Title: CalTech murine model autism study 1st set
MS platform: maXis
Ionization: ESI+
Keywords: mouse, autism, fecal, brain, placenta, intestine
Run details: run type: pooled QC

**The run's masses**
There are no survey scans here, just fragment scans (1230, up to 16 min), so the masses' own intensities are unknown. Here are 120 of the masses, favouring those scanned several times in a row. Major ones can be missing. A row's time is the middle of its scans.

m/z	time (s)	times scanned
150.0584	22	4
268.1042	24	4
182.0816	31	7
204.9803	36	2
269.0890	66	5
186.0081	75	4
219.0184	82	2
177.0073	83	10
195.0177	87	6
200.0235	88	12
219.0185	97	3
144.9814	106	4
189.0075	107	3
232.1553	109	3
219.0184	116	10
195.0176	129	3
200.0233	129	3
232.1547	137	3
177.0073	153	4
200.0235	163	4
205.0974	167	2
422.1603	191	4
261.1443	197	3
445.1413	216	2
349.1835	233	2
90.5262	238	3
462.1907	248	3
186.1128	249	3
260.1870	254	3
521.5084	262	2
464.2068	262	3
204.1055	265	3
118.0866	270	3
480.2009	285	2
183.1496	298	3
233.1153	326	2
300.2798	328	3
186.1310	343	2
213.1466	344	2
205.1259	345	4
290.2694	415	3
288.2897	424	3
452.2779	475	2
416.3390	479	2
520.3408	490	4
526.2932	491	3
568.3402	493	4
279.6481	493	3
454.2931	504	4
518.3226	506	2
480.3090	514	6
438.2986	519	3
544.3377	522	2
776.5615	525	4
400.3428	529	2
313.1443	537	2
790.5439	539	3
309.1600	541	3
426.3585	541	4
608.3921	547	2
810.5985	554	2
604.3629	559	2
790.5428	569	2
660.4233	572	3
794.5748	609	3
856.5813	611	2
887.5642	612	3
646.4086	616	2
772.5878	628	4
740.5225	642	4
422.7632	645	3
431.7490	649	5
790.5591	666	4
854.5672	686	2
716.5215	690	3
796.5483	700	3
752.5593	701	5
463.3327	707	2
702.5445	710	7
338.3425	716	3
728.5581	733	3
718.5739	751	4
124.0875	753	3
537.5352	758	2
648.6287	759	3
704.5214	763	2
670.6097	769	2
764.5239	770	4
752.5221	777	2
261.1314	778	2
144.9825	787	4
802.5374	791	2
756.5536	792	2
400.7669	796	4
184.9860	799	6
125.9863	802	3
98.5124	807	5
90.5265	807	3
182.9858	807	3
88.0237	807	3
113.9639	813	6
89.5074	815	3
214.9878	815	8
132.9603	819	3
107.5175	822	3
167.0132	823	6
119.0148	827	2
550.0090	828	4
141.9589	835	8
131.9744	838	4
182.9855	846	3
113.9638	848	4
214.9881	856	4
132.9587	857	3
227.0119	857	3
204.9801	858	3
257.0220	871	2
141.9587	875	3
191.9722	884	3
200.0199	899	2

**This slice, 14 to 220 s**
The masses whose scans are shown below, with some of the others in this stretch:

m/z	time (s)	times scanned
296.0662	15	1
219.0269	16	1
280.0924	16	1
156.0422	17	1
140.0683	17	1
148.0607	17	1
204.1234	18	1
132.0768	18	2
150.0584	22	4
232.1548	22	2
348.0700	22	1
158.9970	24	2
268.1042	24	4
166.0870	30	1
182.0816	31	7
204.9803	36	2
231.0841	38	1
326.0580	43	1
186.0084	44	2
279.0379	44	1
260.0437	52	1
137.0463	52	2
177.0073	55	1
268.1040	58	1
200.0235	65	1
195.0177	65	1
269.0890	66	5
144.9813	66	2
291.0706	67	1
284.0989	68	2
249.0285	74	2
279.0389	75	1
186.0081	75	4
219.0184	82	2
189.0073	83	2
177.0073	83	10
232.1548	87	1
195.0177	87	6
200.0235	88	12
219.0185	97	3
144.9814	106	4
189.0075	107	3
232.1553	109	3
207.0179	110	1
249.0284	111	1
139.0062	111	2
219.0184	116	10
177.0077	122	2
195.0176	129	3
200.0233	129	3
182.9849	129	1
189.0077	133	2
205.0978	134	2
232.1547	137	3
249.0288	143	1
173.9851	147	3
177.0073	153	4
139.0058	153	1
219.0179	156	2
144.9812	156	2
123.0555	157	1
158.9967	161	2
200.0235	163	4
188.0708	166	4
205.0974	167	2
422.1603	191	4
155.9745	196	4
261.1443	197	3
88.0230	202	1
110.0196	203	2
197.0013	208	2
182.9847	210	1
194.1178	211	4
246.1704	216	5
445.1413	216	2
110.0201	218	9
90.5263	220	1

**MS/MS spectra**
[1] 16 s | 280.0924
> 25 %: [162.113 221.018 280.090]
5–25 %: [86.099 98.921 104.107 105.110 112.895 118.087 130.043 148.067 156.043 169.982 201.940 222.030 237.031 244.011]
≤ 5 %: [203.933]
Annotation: Tentatively Glycero-3-phosphocholine, C[N+](C)(C)CCOP(=O)([O-])OCC(O)CO (C8H20NO6P, [M+Na]+).
Ranked candidates for C8H20NO6P [M+Na]+:
  Glycero-3-phosphocholine, C[N+](C)(C)CCOP(=O)([O-])OCC(O)CO 56%
  beta-glycerylphosphocholine, C[N+](C)(C)CCOP(=O)([O-])OC(CO)CO 6%
  none of these 38%
Peak formulas, by exact mass:
  104.107 C5H14NO+ (C3H6NaO5P lost)
  118.087 C5H12NO2+ (C3H8NaO4P lost)
  162.113 C7H16NO3+ (CH4NaO3P lost)
  221.018 C5H11NaO6P+ (C3H9N lost)
  280.090 C8H20NNaO6P+ (precursor)

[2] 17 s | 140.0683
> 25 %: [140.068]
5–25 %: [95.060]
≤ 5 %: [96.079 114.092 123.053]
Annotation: The ion is C5H11NNaO2+. This ion alone may not settle the call.

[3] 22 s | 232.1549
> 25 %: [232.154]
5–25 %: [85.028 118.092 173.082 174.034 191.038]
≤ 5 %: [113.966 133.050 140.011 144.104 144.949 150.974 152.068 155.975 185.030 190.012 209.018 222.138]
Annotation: Best ion formula, uncertain: C11H22NO4+.

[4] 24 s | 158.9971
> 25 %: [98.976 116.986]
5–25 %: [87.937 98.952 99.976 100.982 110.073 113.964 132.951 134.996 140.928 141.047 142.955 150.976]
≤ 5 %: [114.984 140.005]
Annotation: Reads as inorganic or metal-containing ion.

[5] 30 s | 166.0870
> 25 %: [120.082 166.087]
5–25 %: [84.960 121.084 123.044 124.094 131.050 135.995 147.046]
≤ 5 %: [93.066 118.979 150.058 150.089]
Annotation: Best ion formula, uncertain: C9H12NO2+.

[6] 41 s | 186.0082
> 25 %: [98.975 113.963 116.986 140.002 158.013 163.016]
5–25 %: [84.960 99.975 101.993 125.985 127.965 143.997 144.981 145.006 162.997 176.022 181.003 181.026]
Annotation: Probably not a sample metabolite as such: calcium adduct ion, CaC6H7N2ONa+.

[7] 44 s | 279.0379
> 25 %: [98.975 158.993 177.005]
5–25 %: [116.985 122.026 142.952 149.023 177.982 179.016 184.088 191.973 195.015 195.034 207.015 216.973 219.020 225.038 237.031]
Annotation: Neutral losses: C6H10O5 to 116.985, C6H12O6 to 98.975.

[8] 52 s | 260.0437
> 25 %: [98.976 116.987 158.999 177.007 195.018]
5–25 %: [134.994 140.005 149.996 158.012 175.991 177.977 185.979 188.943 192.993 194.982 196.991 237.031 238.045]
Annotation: Probably not a sample metabolite as such: calcium adduct ion, CaC8H14NO6+.

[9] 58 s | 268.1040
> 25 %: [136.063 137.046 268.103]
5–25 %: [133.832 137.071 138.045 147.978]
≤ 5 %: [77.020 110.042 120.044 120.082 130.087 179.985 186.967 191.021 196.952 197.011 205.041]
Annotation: Tentatively Adenosine, Nc1ncnc2c1ncn2C1OC(CO)C(O)C1O or a related isomer (C10H13N5O4, [M+H]+). A better scan would help confirm this.
Ranked candidates for C10H13N5O4 [M+H]+:
  Adenosine, Nc1ncnc2c1ncn2C1OC(CO)C(O)C1O 26%
  2-(6-aminopurin-9-yl)-5-(hydroxymethyl)oxolane-2,3-diol, Nc1ncnc2c1ncn2C1(O)OC(CO)CC1O 5%
  2-(6-aminopurin-9-yl)-2-(hydroxymethyl)oxolane-3,4-diol, Nc1ncnc2c1ncn2C1(CO)OCC(O)C1O 4%
  none of these 65%
Peak formulas, by exact mass:
  136.063 C7H8N2O+•
  137.046 C5H5N4O+ (C5H9NO3 lost)
  137.071 C7H9N2O+ (C3H5N3O3 lost)
  268.103 C10H14N5O4+ (precursor)

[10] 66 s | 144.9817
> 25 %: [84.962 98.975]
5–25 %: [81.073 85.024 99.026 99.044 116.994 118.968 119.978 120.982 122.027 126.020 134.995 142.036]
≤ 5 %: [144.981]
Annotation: Reads as inorganic or metal-containing ion. A better scan would help confirm this.

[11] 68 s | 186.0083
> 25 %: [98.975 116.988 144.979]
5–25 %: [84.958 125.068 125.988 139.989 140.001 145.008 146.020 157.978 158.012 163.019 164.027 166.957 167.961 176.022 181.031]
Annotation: Probably not a sample metabolite as such: calcium adduct ion, CaC6H7N2ONa+.

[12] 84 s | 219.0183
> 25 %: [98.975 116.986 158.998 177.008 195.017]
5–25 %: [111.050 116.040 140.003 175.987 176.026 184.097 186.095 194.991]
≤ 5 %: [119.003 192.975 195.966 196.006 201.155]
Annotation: Reads as metal adduct ion.

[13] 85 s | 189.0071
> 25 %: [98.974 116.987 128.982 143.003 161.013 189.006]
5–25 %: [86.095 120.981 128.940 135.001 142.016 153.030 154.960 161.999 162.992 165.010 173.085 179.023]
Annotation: Best ion formula, uncertain: C6H6ClN2O3+. A better scan would help confirm this.

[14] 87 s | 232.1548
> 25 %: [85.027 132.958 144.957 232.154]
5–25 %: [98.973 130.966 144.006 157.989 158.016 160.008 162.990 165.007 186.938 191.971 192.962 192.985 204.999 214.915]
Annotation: The ion is C11H22NO4+. A better scan would help confirm this. Much of the strong signal is not assigned to this ion.

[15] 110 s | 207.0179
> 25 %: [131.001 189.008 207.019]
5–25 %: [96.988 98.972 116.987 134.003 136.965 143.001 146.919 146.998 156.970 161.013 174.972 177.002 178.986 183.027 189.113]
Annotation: Neutral losses: H2O to 189.008, C2H4 to 178.986, CH2O2 + H2O to 143.001.

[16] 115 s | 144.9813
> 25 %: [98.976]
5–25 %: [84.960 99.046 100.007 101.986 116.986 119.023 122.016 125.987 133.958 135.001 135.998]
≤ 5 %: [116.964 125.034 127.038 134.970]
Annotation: Reads as inorganic or metal-containing ion.

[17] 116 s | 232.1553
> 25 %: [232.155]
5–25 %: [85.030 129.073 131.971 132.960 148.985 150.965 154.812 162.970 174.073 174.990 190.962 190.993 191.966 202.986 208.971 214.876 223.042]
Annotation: The ion is C11H22NO4+. A better scan would help confirm this. Much of the strong signal is not assigned to this ion.

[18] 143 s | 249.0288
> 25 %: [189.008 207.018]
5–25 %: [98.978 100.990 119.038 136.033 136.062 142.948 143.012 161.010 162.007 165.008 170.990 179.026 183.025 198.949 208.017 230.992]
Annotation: Neutral losses: C2H2O to 207.018, C2H4O2 to 189.008.

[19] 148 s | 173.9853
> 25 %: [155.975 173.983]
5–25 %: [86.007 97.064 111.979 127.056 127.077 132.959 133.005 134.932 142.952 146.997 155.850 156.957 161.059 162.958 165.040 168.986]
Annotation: Candidate ion formulas, none certain: C5H4NO4S+, score 0.63. Top candidate: [M+H]+ of C5H3NO4S. Neutral losses: H2O to 155.975.

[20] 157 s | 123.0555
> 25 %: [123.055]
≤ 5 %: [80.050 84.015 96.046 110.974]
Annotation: Best ion formula, uncertain: C6H7N2O+.

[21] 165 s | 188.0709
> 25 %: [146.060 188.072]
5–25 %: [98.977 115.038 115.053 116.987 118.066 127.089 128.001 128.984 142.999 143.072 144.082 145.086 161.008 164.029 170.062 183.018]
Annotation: The ion is C11H10NO2+.

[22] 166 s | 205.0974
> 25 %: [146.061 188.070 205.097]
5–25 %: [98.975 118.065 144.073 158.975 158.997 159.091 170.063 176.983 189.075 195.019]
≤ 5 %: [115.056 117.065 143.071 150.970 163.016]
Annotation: [M+H]+ of C11H12N2O2, probably Tryptophan, NC(Cc1c[nH]c2ccccc12)C(=O)O. A better scan would help confirm this.
Ranked candidates for C11H12N2O2 [M+H]+:
  Tryptophan, NC(Cc1c[nH]c2ccccc12)C(=O)O 77%
  none of these 23%
Peak formulas, by exact mass:
  118.065 C8H8N+ (piece *c1c[nH]c2ccccc12)
  146.061 C9H8NO+ (C2H5NO lost)
  159.091 C10H11N2+ tryptophan immonium
  188.070 C11H10NO2+ (NH3 lost)
  205.097 C11H13N2O2+ (precursor)

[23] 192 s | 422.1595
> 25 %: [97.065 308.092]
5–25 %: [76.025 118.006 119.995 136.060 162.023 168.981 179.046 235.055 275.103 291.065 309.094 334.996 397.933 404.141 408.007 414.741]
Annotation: Best ion formula, uncertain: C16H28N3O8S+. A better scan would help confirm this.
Peak formulas, by exact mass:
  97.065 C6H9O+
  136.060 C4H10NO4+
  162.023 C8H6N2S+•
  168.981 C3H5O6S+
  179.046 C8H7N2O3+
  235.055 C7H11N2O7+ (C9H17NOS lost)
  275.103 C14H15N2O4+

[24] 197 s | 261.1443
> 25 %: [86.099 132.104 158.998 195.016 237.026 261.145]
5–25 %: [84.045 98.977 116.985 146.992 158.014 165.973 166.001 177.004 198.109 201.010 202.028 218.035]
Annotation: The ion is C11H21N2O5+. A better scan would help confirm this. Much of the strong signal is not assigned to this ion.

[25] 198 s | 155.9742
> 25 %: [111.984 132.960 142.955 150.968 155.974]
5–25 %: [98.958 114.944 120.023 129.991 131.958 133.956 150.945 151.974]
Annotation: Reads as inorganic or metal-containing ion.

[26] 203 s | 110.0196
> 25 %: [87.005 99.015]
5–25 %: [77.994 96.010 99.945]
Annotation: Reads as inorganic or metal-containing ion. A better scan would help confirm this.

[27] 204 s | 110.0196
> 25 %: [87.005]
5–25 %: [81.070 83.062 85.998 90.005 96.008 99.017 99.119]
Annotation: Reads as inorganic or metal-containing ion. A better scan would help confirm this.

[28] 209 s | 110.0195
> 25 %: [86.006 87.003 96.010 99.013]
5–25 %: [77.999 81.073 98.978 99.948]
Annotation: Reads as inorganic or metal-containing ion.

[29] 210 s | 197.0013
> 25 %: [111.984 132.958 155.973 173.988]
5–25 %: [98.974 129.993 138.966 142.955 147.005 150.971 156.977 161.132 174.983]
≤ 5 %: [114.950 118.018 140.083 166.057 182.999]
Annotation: Reads as inorganic or metal-containing ion.

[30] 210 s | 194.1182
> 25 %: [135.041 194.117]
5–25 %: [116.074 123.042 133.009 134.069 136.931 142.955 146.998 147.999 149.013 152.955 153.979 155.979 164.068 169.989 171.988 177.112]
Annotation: Best ion formula, uncertain: C11H16NO2+. A better scan would help confirm this. Much of the strong signal is not assigned to this ion.

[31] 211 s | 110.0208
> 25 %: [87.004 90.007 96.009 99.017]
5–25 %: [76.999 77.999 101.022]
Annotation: Reads as inorganic or metal-containing ion. A better scan would help confirm this.

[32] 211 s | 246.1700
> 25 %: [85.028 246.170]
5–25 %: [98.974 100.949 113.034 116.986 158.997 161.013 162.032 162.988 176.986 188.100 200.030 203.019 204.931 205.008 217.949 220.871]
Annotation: Best ion formula, uncertain: C12H24NO4+.

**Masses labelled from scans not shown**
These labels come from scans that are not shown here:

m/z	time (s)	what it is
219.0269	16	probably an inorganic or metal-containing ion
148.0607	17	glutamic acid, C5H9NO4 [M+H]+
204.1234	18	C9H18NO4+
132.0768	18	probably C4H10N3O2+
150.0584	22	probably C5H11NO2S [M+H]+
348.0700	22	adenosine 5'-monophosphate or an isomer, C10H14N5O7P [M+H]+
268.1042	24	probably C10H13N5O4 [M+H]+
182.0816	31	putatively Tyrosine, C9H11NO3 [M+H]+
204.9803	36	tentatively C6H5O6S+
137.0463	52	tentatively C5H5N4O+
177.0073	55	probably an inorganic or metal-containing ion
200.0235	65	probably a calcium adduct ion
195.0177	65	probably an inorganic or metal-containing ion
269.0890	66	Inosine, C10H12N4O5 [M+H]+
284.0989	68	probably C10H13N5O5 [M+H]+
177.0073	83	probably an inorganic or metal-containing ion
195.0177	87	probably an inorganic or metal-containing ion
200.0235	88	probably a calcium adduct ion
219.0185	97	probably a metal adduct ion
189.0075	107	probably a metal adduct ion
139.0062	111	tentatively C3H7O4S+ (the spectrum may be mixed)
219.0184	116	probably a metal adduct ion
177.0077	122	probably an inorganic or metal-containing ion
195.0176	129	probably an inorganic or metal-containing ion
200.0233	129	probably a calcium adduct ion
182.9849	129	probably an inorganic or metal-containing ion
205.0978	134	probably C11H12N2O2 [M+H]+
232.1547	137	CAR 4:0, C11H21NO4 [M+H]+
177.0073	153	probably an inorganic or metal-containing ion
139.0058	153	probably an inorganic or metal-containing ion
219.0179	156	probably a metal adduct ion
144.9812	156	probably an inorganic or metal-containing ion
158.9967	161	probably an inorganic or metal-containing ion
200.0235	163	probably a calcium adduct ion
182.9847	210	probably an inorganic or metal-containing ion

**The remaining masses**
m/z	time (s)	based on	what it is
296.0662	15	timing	probably [M+K]+ of the molecule that gives 280.0924 (tentatively Glycero-3-phosphocholine)
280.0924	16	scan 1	tentatively Glycero-3-phosphocholine, C8H20NO6P [M+Na]+
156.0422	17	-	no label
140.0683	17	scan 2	probably C5H11NNaO2+
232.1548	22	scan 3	tentatively C11H22NO4+
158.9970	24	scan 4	probably an inorganic or metal-containing ion
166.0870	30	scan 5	tentatively C9H12NO2+
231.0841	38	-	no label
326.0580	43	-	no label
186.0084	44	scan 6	probably a calcium adduct ion
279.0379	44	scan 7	no label
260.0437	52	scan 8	probably a calcium adduct ion
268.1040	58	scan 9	tentatively Adenosine or an isomer, C10H13N5O4 [M+H]+
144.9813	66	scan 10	probably an inorganic or metal-containing ion
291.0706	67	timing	probably [M+Na]+ of the molecule that gives 269.0890 (Inosine)
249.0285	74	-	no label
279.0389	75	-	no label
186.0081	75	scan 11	probably a calcium adduct ion
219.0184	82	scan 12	probably a metal adduct ion
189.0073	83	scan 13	tentatively C6H6ClN2O3+
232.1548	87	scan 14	probably C11H22NO4+ (the spectrum may be mixed)
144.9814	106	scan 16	probably an inorganic or metal-containing ion
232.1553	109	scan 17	probably C11H22NO4+ (the spectrum may be mixed)
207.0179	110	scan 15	no label
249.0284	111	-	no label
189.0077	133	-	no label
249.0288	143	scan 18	no label
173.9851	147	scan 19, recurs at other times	no label (perhaps background, or a peak's tail)
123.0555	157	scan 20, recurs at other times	tentatively C6H7N2O+ (perhaps background, or a peak's tail)
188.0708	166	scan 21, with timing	probably [M+H-NH3]+ of the molecule that gives 205.0974 (likely Tryptophan)
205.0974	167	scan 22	likely Tryptophan, C11H12N2O2 [M+H]+
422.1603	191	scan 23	tentatively C16H28N3O8S+
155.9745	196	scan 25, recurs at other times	probably an inorganic or metal-containing ion (perhaps background, or a peak's tail)
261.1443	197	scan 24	probably C11H21N2O5+ (the spectrum may be mixed)
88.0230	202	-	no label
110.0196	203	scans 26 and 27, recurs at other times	probably an inorganic or metal-containing ion (perhaps background, or a peak's tail)
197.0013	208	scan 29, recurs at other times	probably an inorganic or metal-containing ion (perhaps background, or a peak's tail)
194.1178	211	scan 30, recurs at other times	tentatively C11H16NO2+ (the spectrum may be mixed) (perhaps background, or a peak's tail)
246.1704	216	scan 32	tentatively C12H24NO4+
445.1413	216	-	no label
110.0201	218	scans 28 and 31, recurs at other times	probably an inorganic or metal-containing ion (perhaps background, or a peak's tail)
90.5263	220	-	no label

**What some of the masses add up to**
- At 16 s, 2 masses probably come from one molecule, tentatively Glycero-3-phosphocholine (C8H20NO6P): 280.0924 [M+Na]+ and 296.0662 [M+K]+.
- At 66 s, 2 masses probably come from one molecule, Inosine (C10H12N4O5): 269.0890 [M+H]+ and 291.0706 [M+Na]+.
- At 167 s, 2 masses probably come from one molecule, likely Tryptophan (C11H12N2O2): 205.0974 [M+H]+ and 188.0708 [M+H-NH3]+.